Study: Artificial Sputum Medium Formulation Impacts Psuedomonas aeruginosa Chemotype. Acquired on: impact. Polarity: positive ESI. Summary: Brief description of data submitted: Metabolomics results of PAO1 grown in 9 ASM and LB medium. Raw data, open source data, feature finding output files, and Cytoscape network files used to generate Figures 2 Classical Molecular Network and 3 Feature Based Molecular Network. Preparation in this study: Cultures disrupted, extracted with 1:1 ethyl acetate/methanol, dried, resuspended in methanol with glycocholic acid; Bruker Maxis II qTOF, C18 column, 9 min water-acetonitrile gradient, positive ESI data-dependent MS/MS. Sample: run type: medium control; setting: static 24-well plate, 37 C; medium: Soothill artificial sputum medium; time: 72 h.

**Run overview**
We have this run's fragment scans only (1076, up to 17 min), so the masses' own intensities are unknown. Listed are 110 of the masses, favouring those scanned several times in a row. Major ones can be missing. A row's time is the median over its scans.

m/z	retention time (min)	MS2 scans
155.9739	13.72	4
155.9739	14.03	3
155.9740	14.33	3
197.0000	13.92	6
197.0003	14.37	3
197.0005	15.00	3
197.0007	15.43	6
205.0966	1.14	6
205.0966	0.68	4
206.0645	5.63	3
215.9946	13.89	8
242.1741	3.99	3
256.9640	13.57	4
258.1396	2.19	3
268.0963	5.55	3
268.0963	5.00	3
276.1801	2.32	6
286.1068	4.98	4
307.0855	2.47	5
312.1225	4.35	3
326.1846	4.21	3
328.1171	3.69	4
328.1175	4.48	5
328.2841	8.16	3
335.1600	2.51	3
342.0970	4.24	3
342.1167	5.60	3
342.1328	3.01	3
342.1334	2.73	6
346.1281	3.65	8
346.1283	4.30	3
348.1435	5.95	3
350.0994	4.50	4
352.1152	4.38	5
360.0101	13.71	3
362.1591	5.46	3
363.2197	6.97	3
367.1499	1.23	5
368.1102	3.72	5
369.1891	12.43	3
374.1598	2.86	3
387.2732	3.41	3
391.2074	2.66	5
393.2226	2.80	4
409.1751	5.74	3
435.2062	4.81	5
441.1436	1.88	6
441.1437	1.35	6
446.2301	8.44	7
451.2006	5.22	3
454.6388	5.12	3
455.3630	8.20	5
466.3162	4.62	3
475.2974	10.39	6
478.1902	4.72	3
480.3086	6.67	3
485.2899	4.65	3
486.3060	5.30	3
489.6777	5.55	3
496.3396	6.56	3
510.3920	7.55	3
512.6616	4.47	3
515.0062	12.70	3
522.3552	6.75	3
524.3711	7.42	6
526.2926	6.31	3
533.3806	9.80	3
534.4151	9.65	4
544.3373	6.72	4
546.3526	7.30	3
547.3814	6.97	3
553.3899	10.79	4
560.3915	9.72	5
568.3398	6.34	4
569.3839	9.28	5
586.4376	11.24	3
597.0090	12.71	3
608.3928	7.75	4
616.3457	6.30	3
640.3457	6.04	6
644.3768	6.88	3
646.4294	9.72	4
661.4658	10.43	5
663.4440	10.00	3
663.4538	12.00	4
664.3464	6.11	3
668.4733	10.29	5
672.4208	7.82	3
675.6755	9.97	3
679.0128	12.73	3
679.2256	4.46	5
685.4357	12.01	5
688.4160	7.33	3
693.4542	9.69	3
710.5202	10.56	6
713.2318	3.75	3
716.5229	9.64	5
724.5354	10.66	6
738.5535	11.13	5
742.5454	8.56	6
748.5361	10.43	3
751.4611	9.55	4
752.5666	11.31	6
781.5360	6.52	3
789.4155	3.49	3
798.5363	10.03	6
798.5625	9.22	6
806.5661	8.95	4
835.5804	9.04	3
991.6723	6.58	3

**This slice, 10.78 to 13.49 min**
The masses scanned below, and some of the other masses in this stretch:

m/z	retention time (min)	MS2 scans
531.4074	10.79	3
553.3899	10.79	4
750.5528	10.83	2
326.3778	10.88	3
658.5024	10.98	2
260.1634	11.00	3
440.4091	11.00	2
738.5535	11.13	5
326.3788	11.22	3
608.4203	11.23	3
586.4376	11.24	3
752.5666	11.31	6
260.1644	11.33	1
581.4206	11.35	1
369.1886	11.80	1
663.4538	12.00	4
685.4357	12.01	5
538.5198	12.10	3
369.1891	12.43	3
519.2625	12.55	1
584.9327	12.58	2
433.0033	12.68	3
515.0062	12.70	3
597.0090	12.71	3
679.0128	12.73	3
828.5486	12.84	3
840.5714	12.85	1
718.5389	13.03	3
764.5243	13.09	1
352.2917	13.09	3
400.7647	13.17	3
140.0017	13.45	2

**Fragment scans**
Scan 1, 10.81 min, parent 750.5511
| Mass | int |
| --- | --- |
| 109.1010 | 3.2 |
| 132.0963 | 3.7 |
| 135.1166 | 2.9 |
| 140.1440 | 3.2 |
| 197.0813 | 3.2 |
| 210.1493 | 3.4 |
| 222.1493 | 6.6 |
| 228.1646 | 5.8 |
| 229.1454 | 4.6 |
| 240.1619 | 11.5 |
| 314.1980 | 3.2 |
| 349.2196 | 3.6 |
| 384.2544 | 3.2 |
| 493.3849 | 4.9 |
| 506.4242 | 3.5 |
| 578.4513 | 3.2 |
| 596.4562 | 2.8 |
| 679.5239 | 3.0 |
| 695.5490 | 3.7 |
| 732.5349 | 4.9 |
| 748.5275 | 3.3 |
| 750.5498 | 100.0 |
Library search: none. No confident formula. Small ions: 140.1440 C9H18N+, 135.1166 C10H15+, 109.1010 C8H13+.

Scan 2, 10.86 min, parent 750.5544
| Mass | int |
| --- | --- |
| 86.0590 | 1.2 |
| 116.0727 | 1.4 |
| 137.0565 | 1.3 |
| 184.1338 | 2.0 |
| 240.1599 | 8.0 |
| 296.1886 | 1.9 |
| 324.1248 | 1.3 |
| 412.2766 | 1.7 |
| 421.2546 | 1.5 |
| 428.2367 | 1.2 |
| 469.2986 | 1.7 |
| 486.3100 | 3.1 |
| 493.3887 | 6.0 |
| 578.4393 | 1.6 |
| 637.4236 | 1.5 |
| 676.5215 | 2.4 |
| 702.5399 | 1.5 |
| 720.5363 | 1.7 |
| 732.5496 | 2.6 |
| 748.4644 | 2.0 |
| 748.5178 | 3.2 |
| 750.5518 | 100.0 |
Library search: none. No confident formula. Small ions: 86.0590 C4H8NO+.

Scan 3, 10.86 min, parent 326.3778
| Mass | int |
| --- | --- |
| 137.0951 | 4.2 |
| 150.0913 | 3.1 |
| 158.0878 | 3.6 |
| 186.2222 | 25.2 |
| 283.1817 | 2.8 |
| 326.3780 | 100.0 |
[M]+ of C22H48N; a weak lead is Didecyl-dimethylammonium, CCCCCCCCCC[N+](C)(C)CCCCCCCCCC or something close to it.
Annotated peaks: 186.2222: C12H28N+; 326.3780: C22H48N+ (precursor)

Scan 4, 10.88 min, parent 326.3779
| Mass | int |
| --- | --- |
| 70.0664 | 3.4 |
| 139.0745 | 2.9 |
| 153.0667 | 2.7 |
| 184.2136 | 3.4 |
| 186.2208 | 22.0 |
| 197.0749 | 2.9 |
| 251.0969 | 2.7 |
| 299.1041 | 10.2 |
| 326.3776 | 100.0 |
[M]+ of C22H48N; a weak lead is Didecyl-dimethylammonium, CCCCCCCCCC[N+](C)(C)CCCCCCCCCC or something close to it.

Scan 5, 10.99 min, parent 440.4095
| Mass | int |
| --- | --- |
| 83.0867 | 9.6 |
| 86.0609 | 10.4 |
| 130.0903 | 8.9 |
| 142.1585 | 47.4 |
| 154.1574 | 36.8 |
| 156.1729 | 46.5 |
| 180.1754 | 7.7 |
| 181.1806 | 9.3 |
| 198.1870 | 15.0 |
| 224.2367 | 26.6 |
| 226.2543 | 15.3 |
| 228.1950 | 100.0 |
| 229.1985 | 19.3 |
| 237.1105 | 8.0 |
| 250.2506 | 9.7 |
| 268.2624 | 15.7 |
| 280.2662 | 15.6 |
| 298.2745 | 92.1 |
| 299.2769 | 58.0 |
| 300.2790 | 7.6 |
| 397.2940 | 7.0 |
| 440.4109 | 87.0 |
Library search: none. No confident formula. Small ions: 142.1585 C9H20N+, 86.0609 C4H8NO+.

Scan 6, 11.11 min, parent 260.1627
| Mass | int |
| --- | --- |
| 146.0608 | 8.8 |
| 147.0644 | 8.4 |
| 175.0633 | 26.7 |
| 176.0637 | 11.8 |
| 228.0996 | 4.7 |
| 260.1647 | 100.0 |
[M+H]+ of C16H21NO2; best candidate, uncertain: 2-heptyl-3-hydroxy-4(1H)-Quinolone, CCCCCCCc1nc2ccccc2c(O)c1O.
Annotated peaks: 146.0608: C9H8NO+; 175.0633: C10H9NO2+•; 260.1647: C16H22NO2+ (precursor)
Chance of each structure for C16H21NO2 [M+H]+: 2-heptyl-3-hydroxy-4(1H)-Quinolone, CCCCCCCc1nc2ccccc2c(O)c1O (58%); other (42%)

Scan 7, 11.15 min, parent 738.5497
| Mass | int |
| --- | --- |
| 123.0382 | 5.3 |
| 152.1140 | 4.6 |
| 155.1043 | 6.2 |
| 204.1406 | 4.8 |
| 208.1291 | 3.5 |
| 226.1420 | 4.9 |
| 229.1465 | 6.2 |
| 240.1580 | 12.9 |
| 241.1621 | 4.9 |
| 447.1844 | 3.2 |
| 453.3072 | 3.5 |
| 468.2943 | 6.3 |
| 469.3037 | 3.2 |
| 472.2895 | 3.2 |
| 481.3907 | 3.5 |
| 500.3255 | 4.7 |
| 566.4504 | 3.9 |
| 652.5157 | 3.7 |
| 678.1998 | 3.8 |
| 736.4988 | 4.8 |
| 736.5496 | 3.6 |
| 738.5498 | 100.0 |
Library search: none. No confident formula.

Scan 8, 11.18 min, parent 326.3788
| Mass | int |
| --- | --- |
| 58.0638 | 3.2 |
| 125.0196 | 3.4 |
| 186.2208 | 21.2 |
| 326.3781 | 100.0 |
[M]+ of C22H48N; probably Didecyl-dimethylammonium, CCCCCCCCCC[N+](C)(C)CCCCCCCCCC or a near isomer.
Annotated peaks: 186.2208: C12H28N+; 326.3781: C22H48N+ (precursor)

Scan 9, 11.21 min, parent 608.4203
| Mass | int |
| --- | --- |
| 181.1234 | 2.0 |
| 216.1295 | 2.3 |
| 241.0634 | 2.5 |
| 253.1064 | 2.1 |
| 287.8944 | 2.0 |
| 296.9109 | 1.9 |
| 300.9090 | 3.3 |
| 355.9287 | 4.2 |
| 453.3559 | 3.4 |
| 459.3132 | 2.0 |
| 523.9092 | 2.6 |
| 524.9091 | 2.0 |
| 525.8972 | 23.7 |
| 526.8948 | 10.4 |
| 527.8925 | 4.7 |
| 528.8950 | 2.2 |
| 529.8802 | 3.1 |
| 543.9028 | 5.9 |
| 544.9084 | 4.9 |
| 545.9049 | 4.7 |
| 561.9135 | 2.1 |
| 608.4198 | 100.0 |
Ion formula probably C36H60NNaO3P+. Another ion of the same compound would help confirm this.

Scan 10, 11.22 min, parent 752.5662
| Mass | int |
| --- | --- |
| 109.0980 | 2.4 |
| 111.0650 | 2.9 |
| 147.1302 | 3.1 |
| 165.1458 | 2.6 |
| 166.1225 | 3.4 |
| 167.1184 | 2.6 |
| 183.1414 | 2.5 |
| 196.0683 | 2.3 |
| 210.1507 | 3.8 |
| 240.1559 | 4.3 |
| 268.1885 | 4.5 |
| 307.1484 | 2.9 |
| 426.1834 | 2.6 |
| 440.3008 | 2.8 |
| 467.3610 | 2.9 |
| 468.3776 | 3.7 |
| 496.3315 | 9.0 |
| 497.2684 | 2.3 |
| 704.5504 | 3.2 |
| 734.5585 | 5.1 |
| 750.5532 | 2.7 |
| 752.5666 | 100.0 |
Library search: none. No confident formula. Neutral losses: H2O to 734.5585. Small ions: 167.1184 C9H15N2O+.

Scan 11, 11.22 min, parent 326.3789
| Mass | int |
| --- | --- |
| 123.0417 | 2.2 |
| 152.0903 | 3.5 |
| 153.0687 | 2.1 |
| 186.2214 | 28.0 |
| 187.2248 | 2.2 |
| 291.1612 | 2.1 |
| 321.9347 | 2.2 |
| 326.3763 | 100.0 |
[M]+ of C22H48N; a weak lead is Didecyl-dimethylammonium, CCCCCCCCCC[N+](C)(C)CCCCCCCCCC or something close to it.
Annotated peaks: 186.2214: C12H28N+; 326.3763: C22H48N+ (precursor)

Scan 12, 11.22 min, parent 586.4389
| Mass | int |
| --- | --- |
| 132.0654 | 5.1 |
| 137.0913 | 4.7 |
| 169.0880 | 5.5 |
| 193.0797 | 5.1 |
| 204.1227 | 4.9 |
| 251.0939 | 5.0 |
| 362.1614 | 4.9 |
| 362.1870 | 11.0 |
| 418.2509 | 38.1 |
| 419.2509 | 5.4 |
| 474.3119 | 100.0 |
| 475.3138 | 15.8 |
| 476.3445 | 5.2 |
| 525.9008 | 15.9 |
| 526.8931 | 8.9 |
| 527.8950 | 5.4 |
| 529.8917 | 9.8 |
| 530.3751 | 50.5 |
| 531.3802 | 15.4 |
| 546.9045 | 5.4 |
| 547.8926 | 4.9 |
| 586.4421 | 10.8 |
Ion C36H61NO3P+, likely [M+H]+ of C36H60NO3P; structure open. This scan alone may not settle the call.
Annotated peaks: 362.1870: C20H29NO3P+; 418.2509: C24H37NO3P+; 474.3119: C28H45NO3P+; 530.3751: C32H53NO3P+ (loss of C4H8); 586.4421: C36H61NO3P+ (precursor)
Chance of each structure for C36H60NO3P [M+H]+: CCCCN(CCCC)P(=O)(Oc1ccc(C(C)(C)C)cc1C(C)(C)C)Oc1ccc(C(C)(C)C)cc1C(C)(C)C (in silico) (9%); CC(C)(C)c1cc(C(C)(C)C)c(OP(N)(=O)Oc2c(C(C)(C)C)cc(C(C)(C)C)cc2C(C)(C)C)c(C(C)(C)C)c1 (in silico) (3%); other (88%)

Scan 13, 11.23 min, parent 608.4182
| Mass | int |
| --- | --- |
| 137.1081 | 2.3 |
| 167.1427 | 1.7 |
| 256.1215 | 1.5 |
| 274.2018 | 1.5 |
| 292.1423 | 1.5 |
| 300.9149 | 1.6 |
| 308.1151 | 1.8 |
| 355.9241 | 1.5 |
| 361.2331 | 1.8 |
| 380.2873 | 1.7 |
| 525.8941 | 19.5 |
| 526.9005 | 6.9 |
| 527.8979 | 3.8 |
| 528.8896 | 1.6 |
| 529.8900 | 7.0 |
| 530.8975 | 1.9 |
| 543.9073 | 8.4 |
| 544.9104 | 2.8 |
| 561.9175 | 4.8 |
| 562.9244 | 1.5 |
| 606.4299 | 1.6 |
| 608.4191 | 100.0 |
Elutes with scan 12, and the two masses fit one molecule, C36H60NO3P, as [M+H]+ there and [M+Na]+ here. The ion is then C36H60NNaO3P+.

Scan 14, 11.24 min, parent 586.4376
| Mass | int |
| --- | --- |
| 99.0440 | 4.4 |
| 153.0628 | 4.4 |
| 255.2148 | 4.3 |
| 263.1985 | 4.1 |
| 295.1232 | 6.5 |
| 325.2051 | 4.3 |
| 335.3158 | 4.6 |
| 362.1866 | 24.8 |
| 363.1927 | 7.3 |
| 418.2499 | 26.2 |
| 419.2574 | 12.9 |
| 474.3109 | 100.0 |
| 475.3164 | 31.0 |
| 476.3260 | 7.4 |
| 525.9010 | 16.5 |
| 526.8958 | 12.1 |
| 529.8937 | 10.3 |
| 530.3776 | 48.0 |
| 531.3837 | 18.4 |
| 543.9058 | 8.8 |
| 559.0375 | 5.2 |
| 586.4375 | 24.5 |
Ion C36H61NO3P+, likely [M+H]+ of C36H60NO3P; structure open.
Annotated peaks: 362.1866: C20H29NO3P+; 418.2499: C24H37NO3P+; 419.2574: C24H38NO3P+•; 474.3109: C28H45NO3P+; 476.3260: C28H47NO3P+; 530.3776: C32H53NO3P+ (loss of C4H8); 586.4375: C36H61NO3P+ (precursor)
Chance of each structure for C36H60NO3P [M+H]+: CCCCN(CCCC)P(=O)(Oc1ccc(C(C)(C)C)cc1C(C)(C)C)Oc1ccc(C(C)(C)C)cc1C(C)(C)C (in silico) (11%); CC(C)(C)c1cc(C(C)(C)C)c(OP(N)(=O)Oc2c(C(C)(C)C)cc(C(C)(C)C)cc2C(C)(C)C)c(C(C)(C)C)c1 (in silico) (3%); other (86%)

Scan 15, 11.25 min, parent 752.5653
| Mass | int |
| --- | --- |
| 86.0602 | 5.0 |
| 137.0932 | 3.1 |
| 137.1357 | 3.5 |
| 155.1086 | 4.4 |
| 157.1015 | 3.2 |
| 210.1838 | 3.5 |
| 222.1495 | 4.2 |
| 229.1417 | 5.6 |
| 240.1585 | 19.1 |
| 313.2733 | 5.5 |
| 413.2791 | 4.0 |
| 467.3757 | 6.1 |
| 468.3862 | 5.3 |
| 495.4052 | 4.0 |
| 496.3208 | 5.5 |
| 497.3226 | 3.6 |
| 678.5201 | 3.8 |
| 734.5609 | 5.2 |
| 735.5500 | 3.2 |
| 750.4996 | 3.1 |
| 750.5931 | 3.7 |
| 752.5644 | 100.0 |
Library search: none. No confident formula. Small ions: 157.1015 C12H13+, 86.0602 C4H8NO+.

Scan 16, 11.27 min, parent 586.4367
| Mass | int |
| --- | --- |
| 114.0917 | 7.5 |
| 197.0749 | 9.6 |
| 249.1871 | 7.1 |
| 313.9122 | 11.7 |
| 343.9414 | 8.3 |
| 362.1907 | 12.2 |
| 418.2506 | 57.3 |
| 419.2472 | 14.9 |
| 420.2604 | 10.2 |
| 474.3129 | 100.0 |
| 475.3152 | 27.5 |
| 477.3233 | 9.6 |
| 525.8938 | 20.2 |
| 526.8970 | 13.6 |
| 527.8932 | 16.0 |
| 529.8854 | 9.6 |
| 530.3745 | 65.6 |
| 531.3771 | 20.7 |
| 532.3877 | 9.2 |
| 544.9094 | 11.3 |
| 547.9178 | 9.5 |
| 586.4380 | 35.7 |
Ion formula probably C38H56N3O2+.
Annotated peaks: 114.0917: C6H12NO+; 418.2506: C26H32N3O2+; 474.3129: C30H40N3O2+; 530.3745: C34H48N3O2+ (loss of C4H8); 532.3877: C34H50N3O2+ (loss of C4H6); 586.4380: C38H56N3O2+ (precursor)

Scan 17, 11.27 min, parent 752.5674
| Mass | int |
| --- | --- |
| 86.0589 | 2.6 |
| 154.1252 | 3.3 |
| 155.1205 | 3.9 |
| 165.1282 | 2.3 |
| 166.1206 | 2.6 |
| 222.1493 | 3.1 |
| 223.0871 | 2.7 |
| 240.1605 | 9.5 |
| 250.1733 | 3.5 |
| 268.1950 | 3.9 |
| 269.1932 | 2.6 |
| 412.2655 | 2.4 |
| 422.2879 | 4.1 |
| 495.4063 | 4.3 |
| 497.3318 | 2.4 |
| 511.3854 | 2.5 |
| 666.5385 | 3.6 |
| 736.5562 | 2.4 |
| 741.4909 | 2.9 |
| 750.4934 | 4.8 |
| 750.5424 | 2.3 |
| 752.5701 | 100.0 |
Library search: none. No confident formula. Small ions: 165.1282 C11H17O+, 86.0589 C4H8NO+.

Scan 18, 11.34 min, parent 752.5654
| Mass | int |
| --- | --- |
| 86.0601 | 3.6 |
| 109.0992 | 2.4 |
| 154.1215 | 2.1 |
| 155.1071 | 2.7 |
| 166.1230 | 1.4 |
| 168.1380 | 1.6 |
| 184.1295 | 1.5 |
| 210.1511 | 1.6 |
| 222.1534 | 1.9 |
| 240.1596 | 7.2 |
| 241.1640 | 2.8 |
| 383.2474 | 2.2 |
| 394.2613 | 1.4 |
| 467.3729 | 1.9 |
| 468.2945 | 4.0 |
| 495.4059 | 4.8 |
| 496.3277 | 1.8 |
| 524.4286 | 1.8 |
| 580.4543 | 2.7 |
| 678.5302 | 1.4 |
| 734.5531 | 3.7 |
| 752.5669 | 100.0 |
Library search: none. No confident formula. Neutral losses: H2O to 734.5531. Small ions: 166.1230 C10H16NO+, 155.1071 C9H15O2+, 86.0601 C4H8NO+.

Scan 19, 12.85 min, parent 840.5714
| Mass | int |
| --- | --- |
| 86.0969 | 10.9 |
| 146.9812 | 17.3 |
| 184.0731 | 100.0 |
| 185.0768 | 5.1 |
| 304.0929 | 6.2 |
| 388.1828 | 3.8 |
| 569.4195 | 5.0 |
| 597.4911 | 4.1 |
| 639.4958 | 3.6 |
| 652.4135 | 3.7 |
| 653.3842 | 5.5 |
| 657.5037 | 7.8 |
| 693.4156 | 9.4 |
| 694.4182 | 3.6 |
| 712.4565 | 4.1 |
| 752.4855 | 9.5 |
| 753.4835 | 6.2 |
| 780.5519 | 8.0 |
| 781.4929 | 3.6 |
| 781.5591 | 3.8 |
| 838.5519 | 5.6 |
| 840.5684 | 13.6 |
Ion C46H83NO10P+, likely [M+H]+ of C46H82NO10P; structure open.
Annotated peaks: 86.0969: C5H12N+; 304.0929: C12H19NO6P+; 653.3842: C35H58O9P+; 712.4565: C38H67NO9P+; 752.4855: C41H71NO9P+ (loss of C5H12O); 780.5519: C44H79NO8P+ (loss of C2H4O2); 840.5684: C46H83NO10P+ (precursor)

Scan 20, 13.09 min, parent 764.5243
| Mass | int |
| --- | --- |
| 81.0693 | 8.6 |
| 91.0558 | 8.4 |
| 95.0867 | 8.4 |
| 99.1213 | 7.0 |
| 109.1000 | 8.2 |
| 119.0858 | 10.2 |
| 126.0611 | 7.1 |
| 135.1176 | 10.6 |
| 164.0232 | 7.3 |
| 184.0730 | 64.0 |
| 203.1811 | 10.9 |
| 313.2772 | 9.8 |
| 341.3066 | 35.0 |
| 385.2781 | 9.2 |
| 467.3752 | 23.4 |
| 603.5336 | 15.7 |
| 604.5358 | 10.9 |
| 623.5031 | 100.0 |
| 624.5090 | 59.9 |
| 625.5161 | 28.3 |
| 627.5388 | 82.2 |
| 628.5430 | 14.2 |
Ion formula probably C43H75NO8P+.
Annotated peaks: 81.0693: C6H9+; 109.1000: C8H13+; 119.0858: C9H11+; 135.1176: C10H15+; 603.5336: C39H71O4+; 623.5031: C41H67O4+; 624.5090: C37H71NO4P+; 625.5161: C41H69O4+

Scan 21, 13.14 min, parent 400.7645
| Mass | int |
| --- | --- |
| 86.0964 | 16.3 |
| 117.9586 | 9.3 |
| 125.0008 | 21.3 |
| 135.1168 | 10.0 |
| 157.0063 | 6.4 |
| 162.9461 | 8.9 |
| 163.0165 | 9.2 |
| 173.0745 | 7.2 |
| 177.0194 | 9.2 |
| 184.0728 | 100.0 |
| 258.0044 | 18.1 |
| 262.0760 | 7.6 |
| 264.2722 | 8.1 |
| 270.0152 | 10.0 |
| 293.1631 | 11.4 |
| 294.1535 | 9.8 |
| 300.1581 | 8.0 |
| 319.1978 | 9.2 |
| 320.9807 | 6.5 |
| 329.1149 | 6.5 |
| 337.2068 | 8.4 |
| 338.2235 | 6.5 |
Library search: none. No confident formula. Small ions: 135.1168 C10H15+, 86.0964 C5H12N+.

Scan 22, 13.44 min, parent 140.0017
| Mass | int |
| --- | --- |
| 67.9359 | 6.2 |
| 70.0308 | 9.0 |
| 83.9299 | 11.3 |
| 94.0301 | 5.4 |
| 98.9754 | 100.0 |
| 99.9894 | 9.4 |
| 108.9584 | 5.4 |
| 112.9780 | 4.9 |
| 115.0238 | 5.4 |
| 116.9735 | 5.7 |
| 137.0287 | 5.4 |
Ion formula probably C2H6NO4S+. This scan alone may not settle the call.
Annotated peaks: 98.9754: H3O4S+ (loss of C2H3N); 108.9584: CHO4S+ (loss of CH5N)

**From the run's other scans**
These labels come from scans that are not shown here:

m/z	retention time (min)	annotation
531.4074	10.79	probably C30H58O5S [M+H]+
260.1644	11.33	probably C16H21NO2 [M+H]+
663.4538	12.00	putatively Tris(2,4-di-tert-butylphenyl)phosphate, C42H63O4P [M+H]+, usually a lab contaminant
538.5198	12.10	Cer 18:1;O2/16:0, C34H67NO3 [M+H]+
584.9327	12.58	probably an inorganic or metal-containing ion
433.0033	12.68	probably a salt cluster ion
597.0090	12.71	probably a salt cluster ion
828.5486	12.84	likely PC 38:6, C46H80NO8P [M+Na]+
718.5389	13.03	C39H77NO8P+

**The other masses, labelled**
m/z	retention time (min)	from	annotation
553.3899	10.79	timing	probably [M+Na]+ of the molecule that gives 531.4074 (C30H58O5S)
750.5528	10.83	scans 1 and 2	unlabelled
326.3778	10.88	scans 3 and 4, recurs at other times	tentatively Didecyl-dimethylammonium or an isomer, C22H48N [M]+, usually a lab contaminant (perhaps background, or a peak's tail)
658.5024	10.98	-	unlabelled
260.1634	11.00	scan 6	tentatively 2-heptyl-3-hydroxy-4(1H)-Quinolone, C16H21NO2 [M+H]+
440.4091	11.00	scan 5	unlabelled
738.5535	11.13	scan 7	unlabelled
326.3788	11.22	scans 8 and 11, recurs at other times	likely Didecyl-dimethylammonium or an isomer, C22H48N [M]+, usually a lab contaminant (perhaps background, or a peak's tail)
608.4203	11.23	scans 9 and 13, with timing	probably [M+Na]+ of the molecule that gives 586.4376 (C36H60NO3P)
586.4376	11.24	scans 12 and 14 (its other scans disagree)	probably C36H60NO3P [M+H]+
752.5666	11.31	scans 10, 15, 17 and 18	unlabelled
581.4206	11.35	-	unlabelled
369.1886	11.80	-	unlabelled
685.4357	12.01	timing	probably [M+Na]+ of the molecule that gives 663.4538 (putatively Tris(2,4-di-tert-butylphenyl)phosphate), usually a lab contaminant
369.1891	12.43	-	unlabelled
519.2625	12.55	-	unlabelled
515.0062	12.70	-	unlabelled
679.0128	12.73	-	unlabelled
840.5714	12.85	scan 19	probably C46H82NO10P [M+H]+
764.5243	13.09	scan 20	tentatively C43H75NO8P+
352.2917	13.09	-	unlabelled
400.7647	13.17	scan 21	unlabelled
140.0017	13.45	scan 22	tentatively C2H6NO4S+

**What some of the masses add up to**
- At 10.79 min, 2 masses probably come from one molecule, C30H58O5S: 531.4074 [M+H]+ and 553.3899 [M+Na]+.
- At 11.24 min, 2 masses probably come from one molecule, C36H60NO3P: 586.4376 [M+H]+ and 608.4203 [M+Na]+.
- At 12.00 min, 2 masses probably come from one molecule, putatively Tris(2,4-di-tert-butylphenyl)phosphate (C42H63O4P), usually a lab contaminant: 663.4538 [M+H]+ and 685.4357 [M+Na]+.